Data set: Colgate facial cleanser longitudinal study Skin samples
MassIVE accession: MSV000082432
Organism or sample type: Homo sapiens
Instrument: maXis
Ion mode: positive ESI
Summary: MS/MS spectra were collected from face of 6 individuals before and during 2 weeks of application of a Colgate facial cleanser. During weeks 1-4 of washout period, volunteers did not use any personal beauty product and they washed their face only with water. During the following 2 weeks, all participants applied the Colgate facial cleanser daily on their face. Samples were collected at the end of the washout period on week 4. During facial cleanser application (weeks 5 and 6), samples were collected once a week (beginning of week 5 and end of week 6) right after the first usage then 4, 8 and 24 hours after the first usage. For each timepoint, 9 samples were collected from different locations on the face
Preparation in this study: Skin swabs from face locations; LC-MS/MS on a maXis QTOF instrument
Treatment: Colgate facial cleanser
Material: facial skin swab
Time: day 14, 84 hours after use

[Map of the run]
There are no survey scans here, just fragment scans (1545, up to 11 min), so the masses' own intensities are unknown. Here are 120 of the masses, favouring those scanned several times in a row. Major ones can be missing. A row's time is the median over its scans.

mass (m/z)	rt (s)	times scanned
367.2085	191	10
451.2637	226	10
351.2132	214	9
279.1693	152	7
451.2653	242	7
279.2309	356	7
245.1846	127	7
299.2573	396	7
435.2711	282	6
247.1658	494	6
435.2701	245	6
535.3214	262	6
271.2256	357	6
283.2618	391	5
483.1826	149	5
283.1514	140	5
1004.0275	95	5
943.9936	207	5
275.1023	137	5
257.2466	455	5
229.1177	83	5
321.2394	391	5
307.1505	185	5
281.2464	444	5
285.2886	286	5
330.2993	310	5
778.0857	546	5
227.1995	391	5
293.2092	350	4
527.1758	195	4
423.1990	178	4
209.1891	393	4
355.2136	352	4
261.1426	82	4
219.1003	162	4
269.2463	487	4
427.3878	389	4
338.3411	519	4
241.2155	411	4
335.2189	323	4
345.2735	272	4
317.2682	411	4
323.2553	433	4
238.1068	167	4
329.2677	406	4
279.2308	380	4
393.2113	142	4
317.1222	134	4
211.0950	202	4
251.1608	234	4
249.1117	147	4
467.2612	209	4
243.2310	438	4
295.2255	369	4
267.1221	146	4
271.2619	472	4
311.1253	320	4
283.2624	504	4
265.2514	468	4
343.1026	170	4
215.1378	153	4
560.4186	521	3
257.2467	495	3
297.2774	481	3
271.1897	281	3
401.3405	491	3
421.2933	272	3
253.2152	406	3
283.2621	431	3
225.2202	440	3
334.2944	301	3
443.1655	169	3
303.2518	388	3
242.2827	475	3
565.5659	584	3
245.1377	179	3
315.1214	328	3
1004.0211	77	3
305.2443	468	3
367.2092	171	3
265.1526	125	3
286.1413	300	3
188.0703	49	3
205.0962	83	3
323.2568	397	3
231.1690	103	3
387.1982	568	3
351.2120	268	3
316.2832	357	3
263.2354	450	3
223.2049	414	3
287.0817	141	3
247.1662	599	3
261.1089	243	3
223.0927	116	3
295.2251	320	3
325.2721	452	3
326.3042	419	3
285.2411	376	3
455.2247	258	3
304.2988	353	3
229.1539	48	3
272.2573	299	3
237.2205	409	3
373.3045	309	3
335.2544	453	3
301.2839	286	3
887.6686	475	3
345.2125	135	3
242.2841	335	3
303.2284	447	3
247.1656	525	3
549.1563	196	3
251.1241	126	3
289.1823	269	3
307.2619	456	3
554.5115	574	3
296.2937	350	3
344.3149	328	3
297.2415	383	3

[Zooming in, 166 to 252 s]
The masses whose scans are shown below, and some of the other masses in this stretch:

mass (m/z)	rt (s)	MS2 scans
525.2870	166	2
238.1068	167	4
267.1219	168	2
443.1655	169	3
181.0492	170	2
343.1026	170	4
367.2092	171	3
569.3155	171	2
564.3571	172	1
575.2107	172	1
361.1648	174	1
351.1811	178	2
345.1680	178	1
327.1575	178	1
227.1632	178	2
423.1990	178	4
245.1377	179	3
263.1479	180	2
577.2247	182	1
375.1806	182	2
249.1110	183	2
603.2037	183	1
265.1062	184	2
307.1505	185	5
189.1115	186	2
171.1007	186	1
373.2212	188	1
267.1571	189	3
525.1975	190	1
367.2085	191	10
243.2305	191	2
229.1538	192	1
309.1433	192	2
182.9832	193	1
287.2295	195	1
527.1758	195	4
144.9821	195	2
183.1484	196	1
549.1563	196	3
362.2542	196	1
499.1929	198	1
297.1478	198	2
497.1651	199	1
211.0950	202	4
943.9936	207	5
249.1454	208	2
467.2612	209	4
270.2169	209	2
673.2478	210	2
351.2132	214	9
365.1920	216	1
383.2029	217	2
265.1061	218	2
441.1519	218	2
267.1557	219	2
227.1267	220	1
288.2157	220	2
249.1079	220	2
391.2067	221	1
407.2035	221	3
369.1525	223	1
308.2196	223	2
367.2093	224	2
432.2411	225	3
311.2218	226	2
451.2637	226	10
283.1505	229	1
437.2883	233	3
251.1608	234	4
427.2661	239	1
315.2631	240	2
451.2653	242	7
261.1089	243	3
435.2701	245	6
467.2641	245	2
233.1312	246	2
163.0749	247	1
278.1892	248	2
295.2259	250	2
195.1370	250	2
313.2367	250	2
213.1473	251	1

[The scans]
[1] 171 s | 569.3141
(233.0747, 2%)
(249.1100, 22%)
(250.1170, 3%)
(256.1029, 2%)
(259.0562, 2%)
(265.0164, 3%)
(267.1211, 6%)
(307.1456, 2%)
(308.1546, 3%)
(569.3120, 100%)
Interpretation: Likely dodecaethylene glycol, OCCOCCOCCOCCOCCOCCOCCOCCOCCOCCOCCOCCO (C24H50O13, [M+Na]+). Another ion of the same compound would help confirm this. (p = 0.72)

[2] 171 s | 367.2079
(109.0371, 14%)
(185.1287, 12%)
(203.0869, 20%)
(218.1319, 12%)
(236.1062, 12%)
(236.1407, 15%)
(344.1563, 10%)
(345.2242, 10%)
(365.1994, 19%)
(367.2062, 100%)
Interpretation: Tentative composition C18H32NaO6+. A better scan would help confirm this.

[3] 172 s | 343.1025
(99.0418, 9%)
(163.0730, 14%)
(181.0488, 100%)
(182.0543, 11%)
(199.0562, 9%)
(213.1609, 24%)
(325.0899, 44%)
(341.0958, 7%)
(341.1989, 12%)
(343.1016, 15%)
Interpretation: C15H19O9+; most likely C15H18O9 as [M+H]+. No structure assigned. (p = 0.82).
Fragment ions:
m/z 343.1016 C15H19O9+ (precursor)
m/z 325.0899 C15H17O8+ (loss of H2O)
m/z 181.0488 C9H9O4+

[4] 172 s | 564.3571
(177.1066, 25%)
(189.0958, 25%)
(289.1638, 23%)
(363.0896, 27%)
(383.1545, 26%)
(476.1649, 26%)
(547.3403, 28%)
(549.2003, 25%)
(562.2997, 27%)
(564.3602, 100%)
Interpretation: Elutes with scan 1, and the two masses fit one molecule, C24H50O13, as [M+Na]+ there and [M+NH4]+ here. That would make the ion C24H54NO13+.

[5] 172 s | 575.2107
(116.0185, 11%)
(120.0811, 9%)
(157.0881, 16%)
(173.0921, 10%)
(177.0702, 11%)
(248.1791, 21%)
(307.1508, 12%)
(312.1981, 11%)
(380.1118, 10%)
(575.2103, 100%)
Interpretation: Small ions: 120.0811 C8H10N+. Formula: undetermined. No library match.

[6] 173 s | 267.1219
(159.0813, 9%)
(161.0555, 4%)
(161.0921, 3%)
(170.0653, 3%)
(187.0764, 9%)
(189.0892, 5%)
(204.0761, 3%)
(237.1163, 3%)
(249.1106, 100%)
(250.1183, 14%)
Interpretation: The ion is C14H19O5+. (p = 1.00).
Fragment ions:
m/z 249.1106 C14H17O4+ (loss of H2O)
m/z 189.0892 C12H13O2+ (loss of C2H6O3)
m/z 187.0764 C12H11O2+
m/z 159.0813 C11H11O+

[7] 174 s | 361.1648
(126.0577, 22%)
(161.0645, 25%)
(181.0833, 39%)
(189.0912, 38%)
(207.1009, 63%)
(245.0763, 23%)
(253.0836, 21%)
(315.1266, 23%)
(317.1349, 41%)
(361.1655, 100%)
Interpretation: Tentative composition C20H25O6+. A better scan would help confirm this. Some main peaks are unassigned, so the spectrum may be mixed.

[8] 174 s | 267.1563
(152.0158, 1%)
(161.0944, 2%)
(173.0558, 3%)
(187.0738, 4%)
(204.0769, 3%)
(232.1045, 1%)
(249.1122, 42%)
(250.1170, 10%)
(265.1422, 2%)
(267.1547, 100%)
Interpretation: The ion is C13H24NaO4+.

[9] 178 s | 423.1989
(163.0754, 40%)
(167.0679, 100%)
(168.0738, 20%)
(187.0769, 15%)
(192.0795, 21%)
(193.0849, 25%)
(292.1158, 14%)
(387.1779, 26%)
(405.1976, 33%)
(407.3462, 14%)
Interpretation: C22H31O8+; most likely C22H30O8 as [M+H]+. No structure assigned. Some main peaks are unassigned, so the spectrum may be mixed.

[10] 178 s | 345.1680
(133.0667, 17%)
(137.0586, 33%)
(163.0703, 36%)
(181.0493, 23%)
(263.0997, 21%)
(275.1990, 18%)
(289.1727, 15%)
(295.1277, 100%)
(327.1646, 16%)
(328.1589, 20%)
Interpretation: C20H25O5+; most likely C20H24O5 as [M+H]+. No structure assigned. Some main peaks are unassigned, so the spectrum may be mixed.

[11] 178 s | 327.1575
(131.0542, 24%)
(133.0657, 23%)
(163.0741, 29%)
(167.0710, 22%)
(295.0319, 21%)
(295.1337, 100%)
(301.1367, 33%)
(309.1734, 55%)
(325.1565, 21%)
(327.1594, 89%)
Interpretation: Tentative composition C20H23O4+.

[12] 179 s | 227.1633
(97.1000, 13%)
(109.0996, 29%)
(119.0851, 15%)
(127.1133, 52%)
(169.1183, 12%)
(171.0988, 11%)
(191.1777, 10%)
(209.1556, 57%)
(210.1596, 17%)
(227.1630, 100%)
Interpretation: C13H23O3+; most likely C13H22O3 as [M+H]+. No structure assigned.

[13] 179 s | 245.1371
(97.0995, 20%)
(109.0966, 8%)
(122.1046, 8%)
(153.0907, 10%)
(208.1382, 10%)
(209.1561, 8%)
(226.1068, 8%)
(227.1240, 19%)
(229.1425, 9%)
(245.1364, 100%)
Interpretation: Tentative composition C12H21O5+.

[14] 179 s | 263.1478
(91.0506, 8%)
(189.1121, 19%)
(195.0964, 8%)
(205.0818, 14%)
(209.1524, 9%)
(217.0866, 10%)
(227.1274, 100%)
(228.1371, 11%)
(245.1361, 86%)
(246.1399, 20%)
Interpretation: C12H23O6+; most likely C12H22O6 as [M+H]+. No structure assigned. (p = 0.93). Likely class: Hydroxy acids and derivatives. A better scan would help confirm this.
Fragment ions:
m/z 245.1361 C12H21O5+ (loss of H2O)
m/z 227.1274 C12H19O4+ (loss of 2 H2O)
m/z 189.1121 C9H17O4+ (loss of C3H6O2)

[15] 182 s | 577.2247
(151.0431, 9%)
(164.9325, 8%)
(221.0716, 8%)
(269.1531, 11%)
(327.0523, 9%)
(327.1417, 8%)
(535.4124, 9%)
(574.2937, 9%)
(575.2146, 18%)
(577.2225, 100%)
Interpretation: Tentative composition C27H38NaO12+. A better scan would help confirm this.

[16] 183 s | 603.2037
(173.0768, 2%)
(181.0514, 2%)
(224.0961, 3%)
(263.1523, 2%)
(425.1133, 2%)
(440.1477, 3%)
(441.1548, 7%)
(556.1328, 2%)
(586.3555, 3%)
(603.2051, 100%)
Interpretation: Tentative composition C28H36NaO13+. A better scan would help confirm this.

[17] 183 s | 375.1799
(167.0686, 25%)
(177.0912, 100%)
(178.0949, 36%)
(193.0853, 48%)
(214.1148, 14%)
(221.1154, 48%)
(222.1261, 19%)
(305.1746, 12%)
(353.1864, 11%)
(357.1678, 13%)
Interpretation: C21H27O6+; most likely C21H26O6 as [M+H]+. No structure assigned. (p = 0.87).
Fragment ions:
m/z 357.1678 C21H25O5+ (loss of H2O)
m/z 305.1746 C18H25O4+ (loss of C3H2O2)
m/z 221.1154 C13H17O3+
m/z 193.0853 C11H13O3+
m/z 177.0912 C11H13O2+
Structure candidates for C21H26O6 [M+H]+, most likely first:
Hexahydrocurcumin, COc1cc(CCC(=O)CC(O)CCc2ccc(O)c(OC)c2)ccc1O, p=0.25
CC=C(C)C(=O)OCC(=CC)C(=O)OCC=Cc1ccc(OC)c(OC)c1, p=0.10
COCOc1cc(OC)cc(OC)c1CC=Cc1ccc(OC)c(OC)c1, p=0.03
something else, p=0.62

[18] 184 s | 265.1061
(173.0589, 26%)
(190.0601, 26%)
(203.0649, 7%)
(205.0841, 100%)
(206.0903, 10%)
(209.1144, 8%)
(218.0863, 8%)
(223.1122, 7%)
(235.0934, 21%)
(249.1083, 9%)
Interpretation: Tentative composition C14H17O5+. A better scan would help confirm this. (p = 0.86).
Fragment ions:
m/z 205.0841 C12H13O3+ (loss of C2H4O2)
m/z 173.0589 C11H9O2+ (loss of C3H8O3)

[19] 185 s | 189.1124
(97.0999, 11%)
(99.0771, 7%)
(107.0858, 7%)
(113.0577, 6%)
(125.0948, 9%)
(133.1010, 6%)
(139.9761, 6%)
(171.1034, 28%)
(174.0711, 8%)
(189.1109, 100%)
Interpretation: The ion is C9H17O4+. A better scan would help confirm this.

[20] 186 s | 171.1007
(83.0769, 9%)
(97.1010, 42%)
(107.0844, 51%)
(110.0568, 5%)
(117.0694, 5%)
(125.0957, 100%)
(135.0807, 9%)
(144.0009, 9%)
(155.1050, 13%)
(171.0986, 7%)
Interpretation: The ion is C9H15O3+. A better scan would help confirm this. (p = 0.95).
Fragment ions:
m/z 135.0807 C9H11O+ (loss of 2 H2O)
m/z 125.0957 C8H13O+ (loss of CH2O2)
m/z 117.0694 C9H9+ (loss of 3 H2O)
m/z 107.0844 C8H11+ (loss of CH2O2 + H2O)
m/z 97.1010 C7H13+ (loss of C2H2O3)

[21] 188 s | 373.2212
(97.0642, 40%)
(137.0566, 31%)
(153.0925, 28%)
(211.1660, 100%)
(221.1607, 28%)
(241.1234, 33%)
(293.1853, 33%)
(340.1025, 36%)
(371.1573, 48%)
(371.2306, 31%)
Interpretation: The ion is C19H33O7+. A better scan would help confirm this. Some main peaks are unassigned, so the spectrum may be mixed.

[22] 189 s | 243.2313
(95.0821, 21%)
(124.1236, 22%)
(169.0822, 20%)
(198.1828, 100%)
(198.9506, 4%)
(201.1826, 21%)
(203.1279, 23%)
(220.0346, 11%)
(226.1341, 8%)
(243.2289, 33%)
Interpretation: C15H31O2+; most likely C15H30O2 as [M+H]+. No structure assigned. Some main peaks are unassigned, so the spectrum may be mixed.

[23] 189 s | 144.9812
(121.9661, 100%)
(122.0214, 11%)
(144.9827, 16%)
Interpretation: Tentative composition C2H7ClO3P+. A better scan would help confirm this. Some main peaks are unassigned, so the spectrum may be mixed.

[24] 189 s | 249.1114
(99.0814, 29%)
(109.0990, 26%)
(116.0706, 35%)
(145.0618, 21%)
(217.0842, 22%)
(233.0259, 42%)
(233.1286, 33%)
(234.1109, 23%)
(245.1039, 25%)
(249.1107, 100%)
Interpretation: Precursor loses CH4O to 217.0842. Small ions: 116.0706 C5H10NO2+, 99.0814 C6H11O+. Formula: undetermined. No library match.

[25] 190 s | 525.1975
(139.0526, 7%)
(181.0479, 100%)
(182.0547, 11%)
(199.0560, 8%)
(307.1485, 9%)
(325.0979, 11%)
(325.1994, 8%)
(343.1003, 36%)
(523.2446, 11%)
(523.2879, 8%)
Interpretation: Tentative composition C25H33O12+. (p = 0.60).
Fragment ions:
m/z 343.1003 C15H19O9+
m/z 325.1994 C18H29O5+
m/z 181.0479 C9H9O4+

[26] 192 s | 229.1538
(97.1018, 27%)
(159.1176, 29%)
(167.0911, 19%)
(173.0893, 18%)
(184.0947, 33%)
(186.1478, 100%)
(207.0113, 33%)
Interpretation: Precursor loses HNCO to 186.1478. Small ions: 97.1018 C7H13+. Formula: undetermined. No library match.

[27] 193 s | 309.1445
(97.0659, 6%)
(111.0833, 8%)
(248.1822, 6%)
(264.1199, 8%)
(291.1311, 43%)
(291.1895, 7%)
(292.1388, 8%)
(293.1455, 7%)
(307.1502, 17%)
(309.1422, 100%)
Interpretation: Tentative composition C15H21N2O5+. A better scan would help confirm this.

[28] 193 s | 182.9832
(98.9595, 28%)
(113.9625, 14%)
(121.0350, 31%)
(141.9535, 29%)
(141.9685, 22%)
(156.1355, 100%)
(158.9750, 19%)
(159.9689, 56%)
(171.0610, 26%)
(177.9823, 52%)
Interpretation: Likely inorganic or metal-containing ion. A better scan would help confirm this. (p = 0.69)

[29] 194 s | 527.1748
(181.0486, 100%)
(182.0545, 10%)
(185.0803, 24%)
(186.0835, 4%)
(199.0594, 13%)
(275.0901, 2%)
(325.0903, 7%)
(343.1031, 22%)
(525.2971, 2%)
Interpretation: [M+H]+ of C24H30O13; a weak lead is COc1cc(C(=O)OCC2OC(Oc3cc(OC)c(OC)c(OC)c3)C(O)C(O)C2O)cc(OC)c1O or something close to it. (p = 0.53).
Fragment ions:
m/z 343.1031 C15H19O9+
m/z 325.0903 C15H17O8+
m/z 199.0594 C9H11O5+
m/z 185.0803 C9H13O4+
m/z 181.0486 C9H9O4+
Structure candidates for C24H30O13 [M+H]+, most likely first:
COc1cc(C(=O)OCC2OC(Oc3cc(OC)c(OC)c(OC)c3)C(O)C(O)C2O)cc(OC)c1O, p=0.12
COc1cc(OC)c(OC2OC(COC(=O)c3cc(OC)c(O)c(OC)c3)C(O)C(O)C2O)c(OC)c1 (in silico), p=0.04
something else, p=0.84

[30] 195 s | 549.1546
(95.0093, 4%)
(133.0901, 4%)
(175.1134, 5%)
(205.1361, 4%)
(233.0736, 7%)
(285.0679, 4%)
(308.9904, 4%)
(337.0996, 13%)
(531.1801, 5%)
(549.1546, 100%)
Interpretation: Comes out with scan 29, and the two masses fit one molecule, C24H30O13, as [M+H]+ there and [M+Na]+ here. The ion is then C24H30NaO13+.

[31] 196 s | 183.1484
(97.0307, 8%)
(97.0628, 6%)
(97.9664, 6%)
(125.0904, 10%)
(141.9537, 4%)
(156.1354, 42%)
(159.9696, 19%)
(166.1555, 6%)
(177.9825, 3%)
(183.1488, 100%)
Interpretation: The ion is C10H19N2O+. A better scan would help confirm this.

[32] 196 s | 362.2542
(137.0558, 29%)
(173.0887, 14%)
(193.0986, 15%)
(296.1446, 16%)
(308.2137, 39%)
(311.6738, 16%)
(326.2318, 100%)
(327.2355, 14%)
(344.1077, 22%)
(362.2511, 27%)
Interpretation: Tentative composition C18H36NO6+. A better scan would help confirm this. Some main peaks are unassigned, so the spectrum may be mixed.

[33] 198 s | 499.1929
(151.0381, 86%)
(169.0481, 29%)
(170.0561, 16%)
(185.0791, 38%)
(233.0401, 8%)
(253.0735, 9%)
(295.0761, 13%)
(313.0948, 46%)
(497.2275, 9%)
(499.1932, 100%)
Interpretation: Tentative composition C25H32NaO9+. Another ion of the same compound would help confirm this. (p = 0.79).
Fragment ions:
m/z 499.1932 C25H32NaO9+ (precursor)
m/z 295.0761 C12H16NaO7+
m/z 151.0381 C8H7O3+

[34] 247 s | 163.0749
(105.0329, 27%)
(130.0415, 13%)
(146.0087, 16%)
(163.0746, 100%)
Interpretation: C10H11O2+; most likely C10H10O2 as [M+H]+. No structure assigned. (p = 0.91).
Fragment ions:
m/z 163.0746 C10H11O2+ (precursor)
m/z 105.0329 C7H5O+ (loss of C3H6O)
Structure candidates for C10H10O2 [M+H]+, most likely first:
[6-(2-methoxyethenyl)cyclohexa-2,4-dien-1-ylidene]methanone, COC=CC1C=CC=CC1=C=O, p=0.28
4-methoxy-2-prop-2-enylcyclohex-2-en-5-yn-1-one, C=CCC1=CC(OC)C#CC1=O, p=0.17
Benzoylacetone, CC(=O)CC(=O)c1ccccc1, p=0.13
Allyl benzoate, C=CCOC(=O)c1ccccc1, p=0.10
something else, p=0.32

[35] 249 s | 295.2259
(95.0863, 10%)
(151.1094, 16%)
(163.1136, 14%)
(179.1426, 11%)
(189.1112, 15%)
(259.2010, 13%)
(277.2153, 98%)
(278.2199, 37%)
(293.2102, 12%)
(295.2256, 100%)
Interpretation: The ion is C18H31O3+. (p = 1.00). Likely class: Fatty Acyls.
Fragment ions:
m/z 295.2256 C18H31O3+ (precursor)
m/z 277.2153 C18H29O2+ (loss of H2O)
m/z 179.1426 C12H19O+
m/z 95.0863 C7H11+

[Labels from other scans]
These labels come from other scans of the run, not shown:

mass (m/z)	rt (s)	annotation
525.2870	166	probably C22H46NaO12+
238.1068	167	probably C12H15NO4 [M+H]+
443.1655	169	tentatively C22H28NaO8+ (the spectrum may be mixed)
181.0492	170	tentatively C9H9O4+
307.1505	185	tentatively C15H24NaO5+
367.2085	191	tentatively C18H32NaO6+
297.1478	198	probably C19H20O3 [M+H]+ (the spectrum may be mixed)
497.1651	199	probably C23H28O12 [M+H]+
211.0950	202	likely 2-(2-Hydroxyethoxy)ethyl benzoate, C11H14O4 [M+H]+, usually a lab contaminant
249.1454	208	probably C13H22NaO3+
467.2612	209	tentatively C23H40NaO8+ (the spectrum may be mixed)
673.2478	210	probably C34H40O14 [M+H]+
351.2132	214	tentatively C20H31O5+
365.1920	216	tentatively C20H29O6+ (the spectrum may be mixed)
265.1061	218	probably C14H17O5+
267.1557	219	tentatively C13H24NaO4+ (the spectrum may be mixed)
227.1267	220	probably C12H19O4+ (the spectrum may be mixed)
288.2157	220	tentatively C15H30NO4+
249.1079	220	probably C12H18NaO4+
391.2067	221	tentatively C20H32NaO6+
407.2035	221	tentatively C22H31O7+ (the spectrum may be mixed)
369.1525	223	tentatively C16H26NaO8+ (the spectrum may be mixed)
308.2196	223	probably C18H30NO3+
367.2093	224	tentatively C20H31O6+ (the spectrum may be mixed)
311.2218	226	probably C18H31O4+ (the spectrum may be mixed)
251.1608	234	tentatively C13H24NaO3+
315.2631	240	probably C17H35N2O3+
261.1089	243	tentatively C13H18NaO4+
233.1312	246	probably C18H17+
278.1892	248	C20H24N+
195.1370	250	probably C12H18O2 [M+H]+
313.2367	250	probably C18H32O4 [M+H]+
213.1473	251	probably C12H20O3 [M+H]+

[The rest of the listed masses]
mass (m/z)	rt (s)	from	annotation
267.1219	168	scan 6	C14H19O5+
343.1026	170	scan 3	probably C15H18O9 [M+H]+
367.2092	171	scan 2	tentatively C18H32NaO6+
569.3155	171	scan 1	likely dodecaethylene glycol, C24H50O13 [M+Na]+, usually a lab contaminant
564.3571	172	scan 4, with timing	probably [M+NH4]+ of the molecule that gives 569.3155 (likely dodecaethylene glycol), usually a lab contaminant
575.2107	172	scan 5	unassigned
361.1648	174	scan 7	tentatively C20H25O6+ (the spectrum may be mixed)
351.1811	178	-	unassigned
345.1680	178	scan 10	probably C20H24O5 [M+H]+ (the spectrum may be mixed)
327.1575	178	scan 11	tentatively C20H23O4+
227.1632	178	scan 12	probably C13H22O3 [M+H]+
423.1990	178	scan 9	probably C22H30O8 [M+H]+ (the spectrum may be mixed)
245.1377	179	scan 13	tentatively C12H21O5+
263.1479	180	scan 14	probably C12H22O6 [M+H]+
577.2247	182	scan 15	tentatively C27H38NaO12+
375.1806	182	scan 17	probably C21H26O6 [M+H]+
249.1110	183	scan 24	unassigned
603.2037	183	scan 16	tentatively C28H36NaO13+
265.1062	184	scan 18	tentatively C14H17O5+
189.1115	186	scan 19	probably C9H17O4+
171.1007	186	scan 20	probably C9H15O3+
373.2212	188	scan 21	probably C19H33O7+ (the spectrum may be mixed)
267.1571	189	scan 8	probably C13H24NaO4+
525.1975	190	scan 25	tentatively C25H33O12+
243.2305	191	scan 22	probably C15H30O2 [M+H]+ (the spectrum may be mixed)
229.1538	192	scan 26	unassigned
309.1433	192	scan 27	tentatively C15H21N2O5+
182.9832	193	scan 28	probably an inorganic or metal-containing ion
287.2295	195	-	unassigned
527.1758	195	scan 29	tentatively COc1cc(C(=O)OCC2OC(Oc3cc(OC)c(OC)c(OC)c3)C(O)C(O)C2O)cc(OC)c1O or an isomer, C24H30O13 [M+H]+
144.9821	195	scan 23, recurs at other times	tentatively C2H7ClO3P+ (the spectrum may be mixed) (perhaps background, or a peak's tail)
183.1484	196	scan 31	probably C10H19N2O+
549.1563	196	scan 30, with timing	probably [M+Na]+ of the molecule that gives 527.1758 (C24H30O13)
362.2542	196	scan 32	tentatively C18H36NO6+ (the spectrum may be mixed)
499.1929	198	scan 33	tentatively C25H32NaO9+
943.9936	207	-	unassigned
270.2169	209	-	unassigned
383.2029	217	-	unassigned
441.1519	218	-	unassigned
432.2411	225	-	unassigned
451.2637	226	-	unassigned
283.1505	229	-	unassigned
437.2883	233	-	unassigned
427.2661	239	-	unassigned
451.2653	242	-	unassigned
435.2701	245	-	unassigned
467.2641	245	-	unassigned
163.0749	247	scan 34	probably C10H10O2 [M+H]+
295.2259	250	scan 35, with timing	probably [M+H-H2O]+ of the molecule that gives 313.2367 (C18H32O4)

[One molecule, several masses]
- At 171 s, 2 masses probably come from one molecule, likely dodecaethylene glycol (C24H50O13), usually a lab contaminant: 569.3155 [M+Na]+ and 564.3571 [M+NH4]+.
- At 195 s, 2 masses probably come from one molecule, tentatively COc1cc(C(=O)OCC2OC(Oc3cc(OC)c(OC)c(OC)c3)C(O)C(O)C2O)cc(OC)c1O or an isomer (C24H30O13): 527.1758 [M+H]+ and 549.1563 [M+Na]+.
- At 250 s, 2 masses probably come from one molecule, C18H32O4: 313.2367 [M+H]+ and 295.2259 [M+H-H2O]+.